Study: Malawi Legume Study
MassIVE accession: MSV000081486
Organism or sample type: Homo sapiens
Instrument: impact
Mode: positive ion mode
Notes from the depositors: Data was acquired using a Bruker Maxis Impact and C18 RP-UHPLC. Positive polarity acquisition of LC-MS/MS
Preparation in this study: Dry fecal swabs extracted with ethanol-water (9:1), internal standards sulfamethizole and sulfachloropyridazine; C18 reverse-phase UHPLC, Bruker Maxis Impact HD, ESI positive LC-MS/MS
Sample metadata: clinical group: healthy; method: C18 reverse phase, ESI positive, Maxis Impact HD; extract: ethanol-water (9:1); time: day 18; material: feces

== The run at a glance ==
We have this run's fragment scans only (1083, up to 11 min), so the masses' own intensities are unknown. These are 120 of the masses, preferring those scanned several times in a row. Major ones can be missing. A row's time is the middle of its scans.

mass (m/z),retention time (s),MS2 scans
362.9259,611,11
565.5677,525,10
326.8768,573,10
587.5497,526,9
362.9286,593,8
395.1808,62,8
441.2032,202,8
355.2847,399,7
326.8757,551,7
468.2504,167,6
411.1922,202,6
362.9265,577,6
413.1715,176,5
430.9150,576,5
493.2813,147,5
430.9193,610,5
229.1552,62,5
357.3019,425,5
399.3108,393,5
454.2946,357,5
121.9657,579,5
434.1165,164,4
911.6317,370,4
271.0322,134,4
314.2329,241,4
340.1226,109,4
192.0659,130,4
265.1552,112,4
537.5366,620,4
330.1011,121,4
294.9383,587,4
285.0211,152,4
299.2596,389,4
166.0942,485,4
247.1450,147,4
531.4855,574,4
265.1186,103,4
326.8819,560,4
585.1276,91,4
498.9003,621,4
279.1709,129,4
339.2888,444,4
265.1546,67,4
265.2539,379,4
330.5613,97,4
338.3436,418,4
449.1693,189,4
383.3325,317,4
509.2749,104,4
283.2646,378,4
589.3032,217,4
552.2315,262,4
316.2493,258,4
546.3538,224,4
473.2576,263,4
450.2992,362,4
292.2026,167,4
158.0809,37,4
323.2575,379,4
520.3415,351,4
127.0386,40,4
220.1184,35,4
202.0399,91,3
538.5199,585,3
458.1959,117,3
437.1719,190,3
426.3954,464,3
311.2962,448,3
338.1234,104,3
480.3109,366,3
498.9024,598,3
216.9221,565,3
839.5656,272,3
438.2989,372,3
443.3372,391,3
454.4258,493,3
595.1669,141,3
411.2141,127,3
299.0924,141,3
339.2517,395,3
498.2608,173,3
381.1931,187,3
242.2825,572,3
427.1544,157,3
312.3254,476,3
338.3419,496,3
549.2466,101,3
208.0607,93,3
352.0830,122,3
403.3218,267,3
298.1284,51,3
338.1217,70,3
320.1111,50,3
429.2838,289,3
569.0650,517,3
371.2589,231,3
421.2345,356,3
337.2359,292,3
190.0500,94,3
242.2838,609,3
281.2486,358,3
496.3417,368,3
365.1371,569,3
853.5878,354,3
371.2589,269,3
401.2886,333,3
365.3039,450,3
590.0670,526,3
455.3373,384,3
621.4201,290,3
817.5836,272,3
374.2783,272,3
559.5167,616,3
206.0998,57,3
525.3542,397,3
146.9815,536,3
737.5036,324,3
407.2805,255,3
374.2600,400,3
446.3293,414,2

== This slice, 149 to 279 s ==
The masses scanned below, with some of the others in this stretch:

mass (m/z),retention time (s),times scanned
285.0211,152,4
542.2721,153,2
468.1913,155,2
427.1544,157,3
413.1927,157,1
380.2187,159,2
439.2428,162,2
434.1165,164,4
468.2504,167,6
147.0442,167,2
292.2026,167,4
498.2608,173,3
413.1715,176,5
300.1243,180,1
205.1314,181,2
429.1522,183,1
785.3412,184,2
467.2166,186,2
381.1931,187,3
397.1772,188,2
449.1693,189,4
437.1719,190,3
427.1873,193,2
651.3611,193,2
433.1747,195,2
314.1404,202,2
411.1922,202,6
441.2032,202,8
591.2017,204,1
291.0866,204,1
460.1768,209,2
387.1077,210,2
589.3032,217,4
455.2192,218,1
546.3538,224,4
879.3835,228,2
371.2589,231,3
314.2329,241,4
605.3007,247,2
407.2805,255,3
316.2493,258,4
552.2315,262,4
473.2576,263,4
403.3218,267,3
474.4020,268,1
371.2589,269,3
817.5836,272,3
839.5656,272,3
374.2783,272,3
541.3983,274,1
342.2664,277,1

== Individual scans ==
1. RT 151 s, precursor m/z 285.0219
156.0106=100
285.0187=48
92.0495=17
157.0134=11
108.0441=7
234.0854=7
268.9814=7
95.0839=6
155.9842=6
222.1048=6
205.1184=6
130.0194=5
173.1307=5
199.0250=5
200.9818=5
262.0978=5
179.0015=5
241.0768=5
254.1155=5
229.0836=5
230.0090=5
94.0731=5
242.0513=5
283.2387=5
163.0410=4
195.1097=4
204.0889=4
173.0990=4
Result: Tentatively Sulfachloropyridazine, Nc1ccc(S(=O)(=O)Nc2ccc(Cl)nn2)cc1 (C10H9ClN4O2S, [M+H]+).
Assigned peaks: 92.0495 C6H6N+ (loss of C4H4ClN3O2S); 108.0441 C6H6NO+ (loss of C4H4ClN3OS); 155.9842 C6H3ClNO2+ (loss of C4H7N3S); 156.0106 C6H6NO2S+ (loss of C4H4ClN3); 285.0187 C10H10ClN4O2S+ precursor
Ranked candidates for C10H9ClN4O2S [M+H]+: Sulfachloropyridazine, Nc1ccc(S(=O)(=O)Nc2ccc(Cl)nn2)cc1 (56%); Sulfaclozine, Nc1ccc(S(=O)(=O)Nc2cncc(Cl)n2)cc1 (37%); sulfachlorpyrazine, Nc1ccc(S(=O)(=O)Nc2cnc(Cl)cn2)cc1 (3%); not listed (4%)

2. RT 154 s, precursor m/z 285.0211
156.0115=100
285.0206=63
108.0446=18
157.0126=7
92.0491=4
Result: [M+H]+ of C10H9ClN4O2S, probably Sulfachloropyridazine, Nc1ccc(S(=O)(=O)Nc2ccc(Cl)nn2)cc1. Class: Benzene and substituted derivatives.
Assigned peaks: 92.0491 C6H6N+ (*c1ccc(N)cc1); 108.0446 C6H6NO+ (loss of C4H4ClN3OS); 156.0115 C6H6NO2S+ (*S(=O)(=O)c1ccc(N)cc1); 285.0206 C10H10ClN4O2S+ precursor
Ranked candidates for C10H9ClN4O2S [M+H]+: Sulfachloropyridazine, Nc1ccc(S(=O)(=O)Nc2ccc(Cl)nn2)cc1 (87%); Sulfaclozine, Nc1ccc(S(=O)(=O)Nc2cncc(Cl)n2)cc1 (4%); not listed (9%)

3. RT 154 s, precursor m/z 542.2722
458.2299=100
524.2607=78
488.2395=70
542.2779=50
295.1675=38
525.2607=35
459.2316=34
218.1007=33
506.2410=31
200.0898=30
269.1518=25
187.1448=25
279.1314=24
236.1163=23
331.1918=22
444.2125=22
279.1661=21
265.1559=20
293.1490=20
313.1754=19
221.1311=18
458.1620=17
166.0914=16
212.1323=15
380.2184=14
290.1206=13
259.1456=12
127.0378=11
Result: Mass differences fit H2O to 524.2607, 3 H2O to 488.2395, C6H10O5 to 380.2184. Ranked ion formulas (unconfirmed): C28H41NNaO8+ 0.29. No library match.

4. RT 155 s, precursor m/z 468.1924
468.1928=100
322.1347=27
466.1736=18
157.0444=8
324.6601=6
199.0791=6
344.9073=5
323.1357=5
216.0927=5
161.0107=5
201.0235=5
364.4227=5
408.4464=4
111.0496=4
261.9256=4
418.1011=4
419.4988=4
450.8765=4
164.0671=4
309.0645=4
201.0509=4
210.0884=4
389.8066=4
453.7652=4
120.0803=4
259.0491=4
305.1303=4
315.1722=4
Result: Mass differences fit C6H10O4 to 322.1347. Small ions: 120.0803 C8H10N+. Formula: undetermined. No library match.

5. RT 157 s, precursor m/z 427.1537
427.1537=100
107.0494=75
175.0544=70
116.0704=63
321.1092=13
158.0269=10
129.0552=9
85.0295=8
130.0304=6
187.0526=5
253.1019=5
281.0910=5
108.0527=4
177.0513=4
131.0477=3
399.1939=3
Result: Small ions: 129.0552 C6H9O3+, 116.0704 C5H10NO2+, 85.0295 C4H5O2+. Formula: undetermined. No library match.

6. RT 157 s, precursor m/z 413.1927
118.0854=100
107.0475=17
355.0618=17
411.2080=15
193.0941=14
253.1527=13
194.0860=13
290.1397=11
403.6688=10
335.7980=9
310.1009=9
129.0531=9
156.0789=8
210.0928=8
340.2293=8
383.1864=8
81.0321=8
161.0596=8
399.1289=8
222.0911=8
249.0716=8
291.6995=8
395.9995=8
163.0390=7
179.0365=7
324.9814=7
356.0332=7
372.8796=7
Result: Small ions: 118.0854 C5H12NO2+. Formula: undetermined. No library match.

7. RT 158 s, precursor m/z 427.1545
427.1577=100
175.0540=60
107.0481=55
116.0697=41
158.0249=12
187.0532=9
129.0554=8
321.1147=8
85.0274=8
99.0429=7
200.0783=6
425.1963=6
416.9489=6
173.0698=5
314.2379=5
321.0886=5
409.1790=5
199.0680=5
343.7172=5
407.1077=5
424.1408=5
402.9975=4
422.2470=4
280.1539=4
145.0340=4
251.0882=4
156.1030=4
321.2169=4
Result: Small ions: 156.1030 C8H14NO2+, 129.0554 C6H9O3+, 116.0697 C5H10NO2+. Formula: undetermined. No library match.

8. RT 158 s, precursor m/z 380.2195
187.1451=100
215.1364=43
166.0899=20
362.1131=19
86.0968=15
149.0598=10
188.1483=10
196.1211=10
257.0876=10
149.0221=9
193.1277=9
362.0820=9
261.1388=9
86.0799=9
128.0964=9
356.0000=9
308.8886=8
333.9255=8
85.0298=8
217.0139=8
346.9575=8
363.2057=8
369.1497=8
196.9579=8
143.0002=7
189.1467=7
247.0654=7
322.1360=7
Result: C19H30N3O5+; most likely C19H29N3O5 as [M+H]+. No structure assigned.
Assigned peaks: 86.0968 C5H12N+; 149.0598 C9H9O2+; 187.1451 C9H19N2O2+ (loss of C10H11NO3); 261.1388 C18H17N2+
Ranked candidates for C19H29N3O5 [M+H]+: Thr-Ile-Phe, CCC(C)C(NC(=O)C(N)C(C)O)C(=O)NC(Cc1ccccc1)C(=O)O (22%); Thr-Leu-Phe, CC(C)CC(NC(=O)C(N)C(C)O)C(=O)NC(Cc1ccccc1)C(=O)O (12%); not listed (66%)

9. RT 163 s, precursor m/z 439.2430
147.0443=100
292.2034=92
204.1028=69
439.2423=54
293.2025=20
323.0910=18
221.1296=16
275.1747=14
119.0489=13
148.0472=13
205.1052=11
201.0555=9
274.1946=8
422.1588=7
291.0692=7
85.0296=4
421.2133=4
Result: [M+H]+ of C25H31N3O4; a weak lead is Dicoumaroyl Spermidine, O=C(C=Cc1ccc(O)cc1)NCCCCNCCCNC(=O)C=Cc1ccc(O)cc1 or something close to it. What was isolated is the M+1 isotope of that ion.

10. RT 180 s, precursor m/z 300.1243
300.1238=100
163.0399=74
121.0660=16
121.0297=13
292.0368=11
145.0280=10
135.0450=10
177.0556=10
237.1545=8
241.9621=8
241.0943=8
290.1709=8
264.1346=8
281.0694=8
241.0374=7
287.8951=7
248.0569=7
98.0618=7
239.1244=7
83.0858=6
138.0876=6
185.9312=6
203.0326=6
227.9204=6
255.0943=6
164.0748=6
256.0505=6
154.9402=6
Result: The ion is C17H18NO4+.
Assigned peaks: 83.0858 C6H11+; 121.0660 C8H9O+ (loss of C9H9NO3); 135.0450 C8H7O2+ (loss of C9H11NO2); 145.0280 C9H5O2+ (loss of C8H13NO2); 163.0399 C9H7O3+ (loss of C8H11NO); 177.0556 C10H9O3+ (loss of C7H9NO); 203.0326 C11H7O4+ (loss of C6H11N); 300.1238 C17H18NO4+ precursor

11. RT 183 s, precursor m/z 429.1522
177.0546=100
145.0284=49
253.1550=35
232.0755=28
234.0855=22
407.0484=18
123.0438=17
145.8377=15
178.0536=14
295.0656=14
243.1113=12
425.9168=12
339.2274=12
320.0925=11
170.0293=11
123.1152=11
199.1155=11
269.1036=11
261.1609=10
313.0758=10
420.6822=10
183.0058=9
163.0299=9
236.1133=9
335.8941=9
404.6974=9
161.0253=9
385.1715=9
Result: Ranked ion formulas (unconfirmed): C18H25N2O10+ 0.20. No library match.

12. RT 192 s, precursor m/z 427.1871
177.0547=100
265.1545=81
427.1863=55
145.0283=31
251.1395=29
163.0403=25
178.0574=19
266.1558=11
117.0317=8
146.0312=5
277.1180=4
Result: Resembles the [M+H]+ spectrum of Diferuloyl putrescine (COc1cc(C=CC(=O)NCCCCNC(=O)C=Cc2ccc(O)c(OC)c2)ccc1O, m/z 441.2020); the precursor differs by -CH2. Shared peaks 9, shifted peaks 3. Likely C23H26N2O6, observed as [M+H]+. The formula is firmer than the structure.
Assigned peaks: 145.0283 C9H5O2+; 163.0403 C9H7O3+; 177.0547 C10H9O3+; 251.1395 C13H19N2O3+ (loss of C10H8O3); 265.1545 C14H21N2O3+ (loss of C9H6O3); 427.1863 C23H27N2O6+ precursor

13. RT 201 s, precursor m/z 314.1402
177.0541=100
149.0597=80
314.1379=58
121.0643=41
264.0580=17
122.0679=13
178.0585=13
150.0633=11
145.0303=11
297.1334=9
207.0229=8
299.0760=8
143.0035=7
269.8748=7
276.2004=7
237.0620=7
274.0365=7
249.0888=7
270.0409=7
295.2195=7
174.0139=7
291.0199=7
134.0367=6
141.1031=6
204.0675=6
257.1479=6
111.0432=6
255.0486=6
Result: The ion is C18H20NO4+.
Assigned peaks: 111.0432 C6H7O2+; 121.0643 C8H9O+ (loss of C10H11NO3); 149.0597 C9H9O2+ (loss of C9H11NO2); 177.0541 C10H9O3+ (loss of C8H11NO); 314.1379 C18H20NO4+ precursor

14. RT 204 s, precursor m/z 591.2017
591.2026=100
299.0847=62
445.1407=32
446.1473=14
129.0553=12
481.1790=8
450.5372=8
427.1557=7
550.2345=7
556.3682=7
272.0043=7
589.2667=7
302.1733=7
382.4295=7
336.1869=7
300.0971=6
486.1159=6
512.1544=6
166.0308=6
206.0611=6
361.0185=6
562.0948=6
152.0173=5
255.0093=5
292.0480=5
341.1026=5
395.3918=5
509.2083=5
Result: Mass differences fit C6H10O4 to 445.1407. Small ions: 129.0553 C6H9O3+. Formula: undetermined. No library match.

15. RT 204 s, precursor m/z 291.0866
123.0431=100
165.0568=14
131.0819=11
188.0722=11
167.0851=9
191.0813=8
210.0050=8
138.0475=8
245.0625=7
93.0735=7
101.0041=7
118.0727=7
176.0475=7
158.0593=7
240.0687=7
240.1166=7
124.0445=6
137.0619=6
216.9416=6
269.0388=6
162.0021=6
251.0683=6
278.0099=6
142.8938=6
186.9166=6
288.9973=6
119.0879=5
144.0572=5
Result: C15H15O6+; most likely C15H14O6 as [M+H]+. No structure assigned.
Assigned peaks: 123.0431 C7H7O2+ (loss of C8H8O4); 167.0851 C13H11+ (loss of C2H4O6)

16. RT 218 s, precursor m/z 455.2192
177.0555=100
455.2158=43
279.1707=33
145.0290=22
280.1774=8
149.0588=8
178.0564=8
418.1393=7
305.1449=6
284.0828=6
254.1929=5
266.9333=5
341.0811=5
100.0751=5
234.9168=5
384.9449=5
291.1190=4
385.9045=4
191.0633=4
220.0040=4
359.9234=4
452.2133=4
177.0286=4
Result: C25H31N2O6+; most likely C25H30N2O6 as [M+H]+. No structure assigned.
Assigned peaks: 100.0751 C5H10NO+; 145.0290 C9H5O2+; 149.0588 C9H9O2+; 177.0286 C8H5N2O3+; 177.0555 C10H9O3+; 279.1707 C15H23N2O3+ (loss of C10H8O3); 291.1190 C23H15+; 455.2158 C25H31N2O6+ precursor
Ranked candidates for C25H30N2O6 [M+H]+: COc1cc(C=CC(=O)CC(=O)C=Cc2ccc(OCCN)c(OC)c2)ccc1OCCN (5%); COc1cc(C=CC(=O)NCCCCCNC(=O)C=Cc2ccc(O)c(OC)c2)ccc1O (in silico) (4%); COc1cc(C=CC(=O)N(C)CCCN(C)C(=O)C=Cc2ccc(O)c(OC)c2)ccc1O (3%); not listed (88%)

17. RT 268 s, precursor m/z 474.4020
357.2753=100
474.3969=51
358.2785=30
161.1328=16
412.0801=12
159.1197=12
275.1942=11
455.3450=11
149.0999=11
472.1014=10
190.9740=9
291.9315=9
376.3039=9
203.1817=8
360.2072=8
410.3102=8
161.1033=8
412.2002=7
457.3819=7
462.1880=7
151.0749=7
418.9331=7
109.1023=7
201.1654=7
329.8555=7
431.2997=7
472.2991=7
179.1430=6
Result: Small ions: 161.1328 C12H17+, 109.1023 C8H13+. Formula: undetermined. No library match.

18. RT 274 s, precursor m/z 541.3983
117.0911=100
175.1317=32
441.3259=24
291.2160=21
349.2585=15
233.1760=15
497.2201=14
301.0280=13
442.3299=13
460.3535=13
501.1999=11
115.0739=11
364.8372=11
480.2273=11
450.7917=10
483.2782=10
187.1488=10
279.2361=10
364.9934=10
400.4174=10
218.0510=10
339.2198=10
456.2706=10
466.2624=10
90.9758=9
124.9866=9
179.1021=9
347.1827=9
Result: [M+H]+ of C27H56O10, probably PPG (9), CC(O)COC(C)COC(C)COC(C)COC(C)COC(C)COC(C)COC(C)COC(C)CO. Class: Organooxygen compounds.
Assigned peaks: 117.0911 C6H13O2+; 187.1488 C14H19+; 233.1760 C12H25O4+; 291.2160 C15H31O5+; 349.2585 C18H37O6+ (loss of C9H20O4)
Ranked candidates for C27H56O10 [M+H]+: PPG (9), CC(O)COC(C)COC(C)COC(C)COC(C)COC(C)COC(C)COC(C)COC(C)CO (85%); not listed (15%)

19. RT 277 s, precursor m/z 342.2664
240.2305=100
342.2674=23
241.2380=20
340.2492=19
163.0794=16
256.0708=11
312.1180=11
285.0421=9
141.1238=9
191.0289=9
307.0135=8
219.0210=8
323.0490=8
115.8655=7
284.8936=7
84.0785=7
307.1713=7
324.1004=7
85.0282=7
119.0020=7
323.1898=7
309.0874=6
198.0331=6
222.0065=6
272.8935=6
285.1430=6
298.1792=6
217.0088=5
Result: Tentative composition C19H36NO4+. This scan alone may not settle the call.

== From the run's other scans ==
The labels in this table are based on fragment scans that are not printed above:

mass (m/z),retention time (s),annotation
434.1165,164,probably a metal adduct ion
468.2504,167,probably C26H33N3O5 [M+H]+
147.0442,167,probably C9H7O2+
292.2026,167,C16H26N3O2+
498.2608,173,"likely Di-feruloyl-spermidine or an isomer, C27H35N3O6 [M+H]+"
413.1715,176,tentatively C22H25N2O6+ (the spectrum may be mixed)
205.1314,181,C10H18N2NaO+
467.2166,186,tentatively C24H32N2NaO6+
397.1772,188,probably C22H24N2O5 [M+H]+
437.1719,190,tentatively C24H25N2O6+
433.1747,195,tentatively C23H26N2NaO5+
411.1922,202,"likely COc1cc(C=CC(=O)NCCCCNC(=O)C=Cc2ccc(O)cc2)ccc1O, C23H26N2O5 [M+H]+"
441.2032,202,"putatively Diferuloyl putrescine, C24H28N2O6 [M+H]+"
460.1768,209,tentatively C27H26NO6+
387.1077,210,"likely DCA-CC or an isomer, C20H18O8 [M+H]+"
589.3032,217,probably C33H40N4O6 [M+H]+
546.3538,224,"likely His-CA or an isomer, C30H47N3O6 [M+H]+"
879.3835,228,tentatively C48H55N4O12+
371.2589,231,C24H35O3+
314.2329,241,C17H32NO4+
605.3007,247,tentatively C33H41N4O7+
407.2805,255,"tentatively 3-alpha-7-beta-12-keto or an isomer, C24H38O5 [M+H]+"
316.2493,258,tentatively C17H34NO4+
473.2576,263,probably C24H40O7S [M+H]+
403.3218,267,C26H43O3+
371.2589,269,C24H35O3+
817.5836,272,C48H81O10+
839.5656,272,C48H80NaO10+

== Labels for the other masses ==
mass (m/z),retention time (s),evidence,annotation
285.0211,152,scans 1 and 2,"likely Sulfachloropyridazine, C10H9ClN4O2S [M+H]+, often an added standard"
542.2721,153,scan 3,unknown
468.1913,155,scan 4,unknown
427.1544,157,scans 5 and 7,unknown
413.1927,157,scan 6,unknown
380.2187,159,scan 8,probably C19H29N3O5 [M+H]+
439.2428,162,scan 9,perhaps an isotope peak of C25H32N3O4+
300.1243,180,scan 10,C17H18NO4+
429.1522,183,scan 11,unknown
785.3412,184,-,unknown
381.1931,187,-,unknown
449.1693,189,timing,probably [M+Na]+ of the molecule that gives 427.1873 (C23H26N2O6)
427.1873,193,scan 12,probably C23H26N2O6 [M+H]+
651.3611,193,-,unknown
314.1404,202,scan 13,C18H20NO4+
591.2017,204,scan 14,unknown
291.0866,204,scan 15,probably C15H14O6 [M+H]+
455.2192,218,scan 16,probably C25H30N2O6 [M+H]+
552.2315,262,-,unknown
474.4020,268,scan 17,unknown
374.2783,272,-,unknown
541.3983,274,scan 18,"likely PPG (9), C27H56O10 [M+H]+, usually a lab contaminant"
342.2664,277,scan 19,tentatively C19H36NO4+

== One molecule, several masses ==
- At 193 s, 2 masses probably come from one molecule, C23H26N2O6: 427.1873 [M+H]+ and 449.1693 [M+Na]+.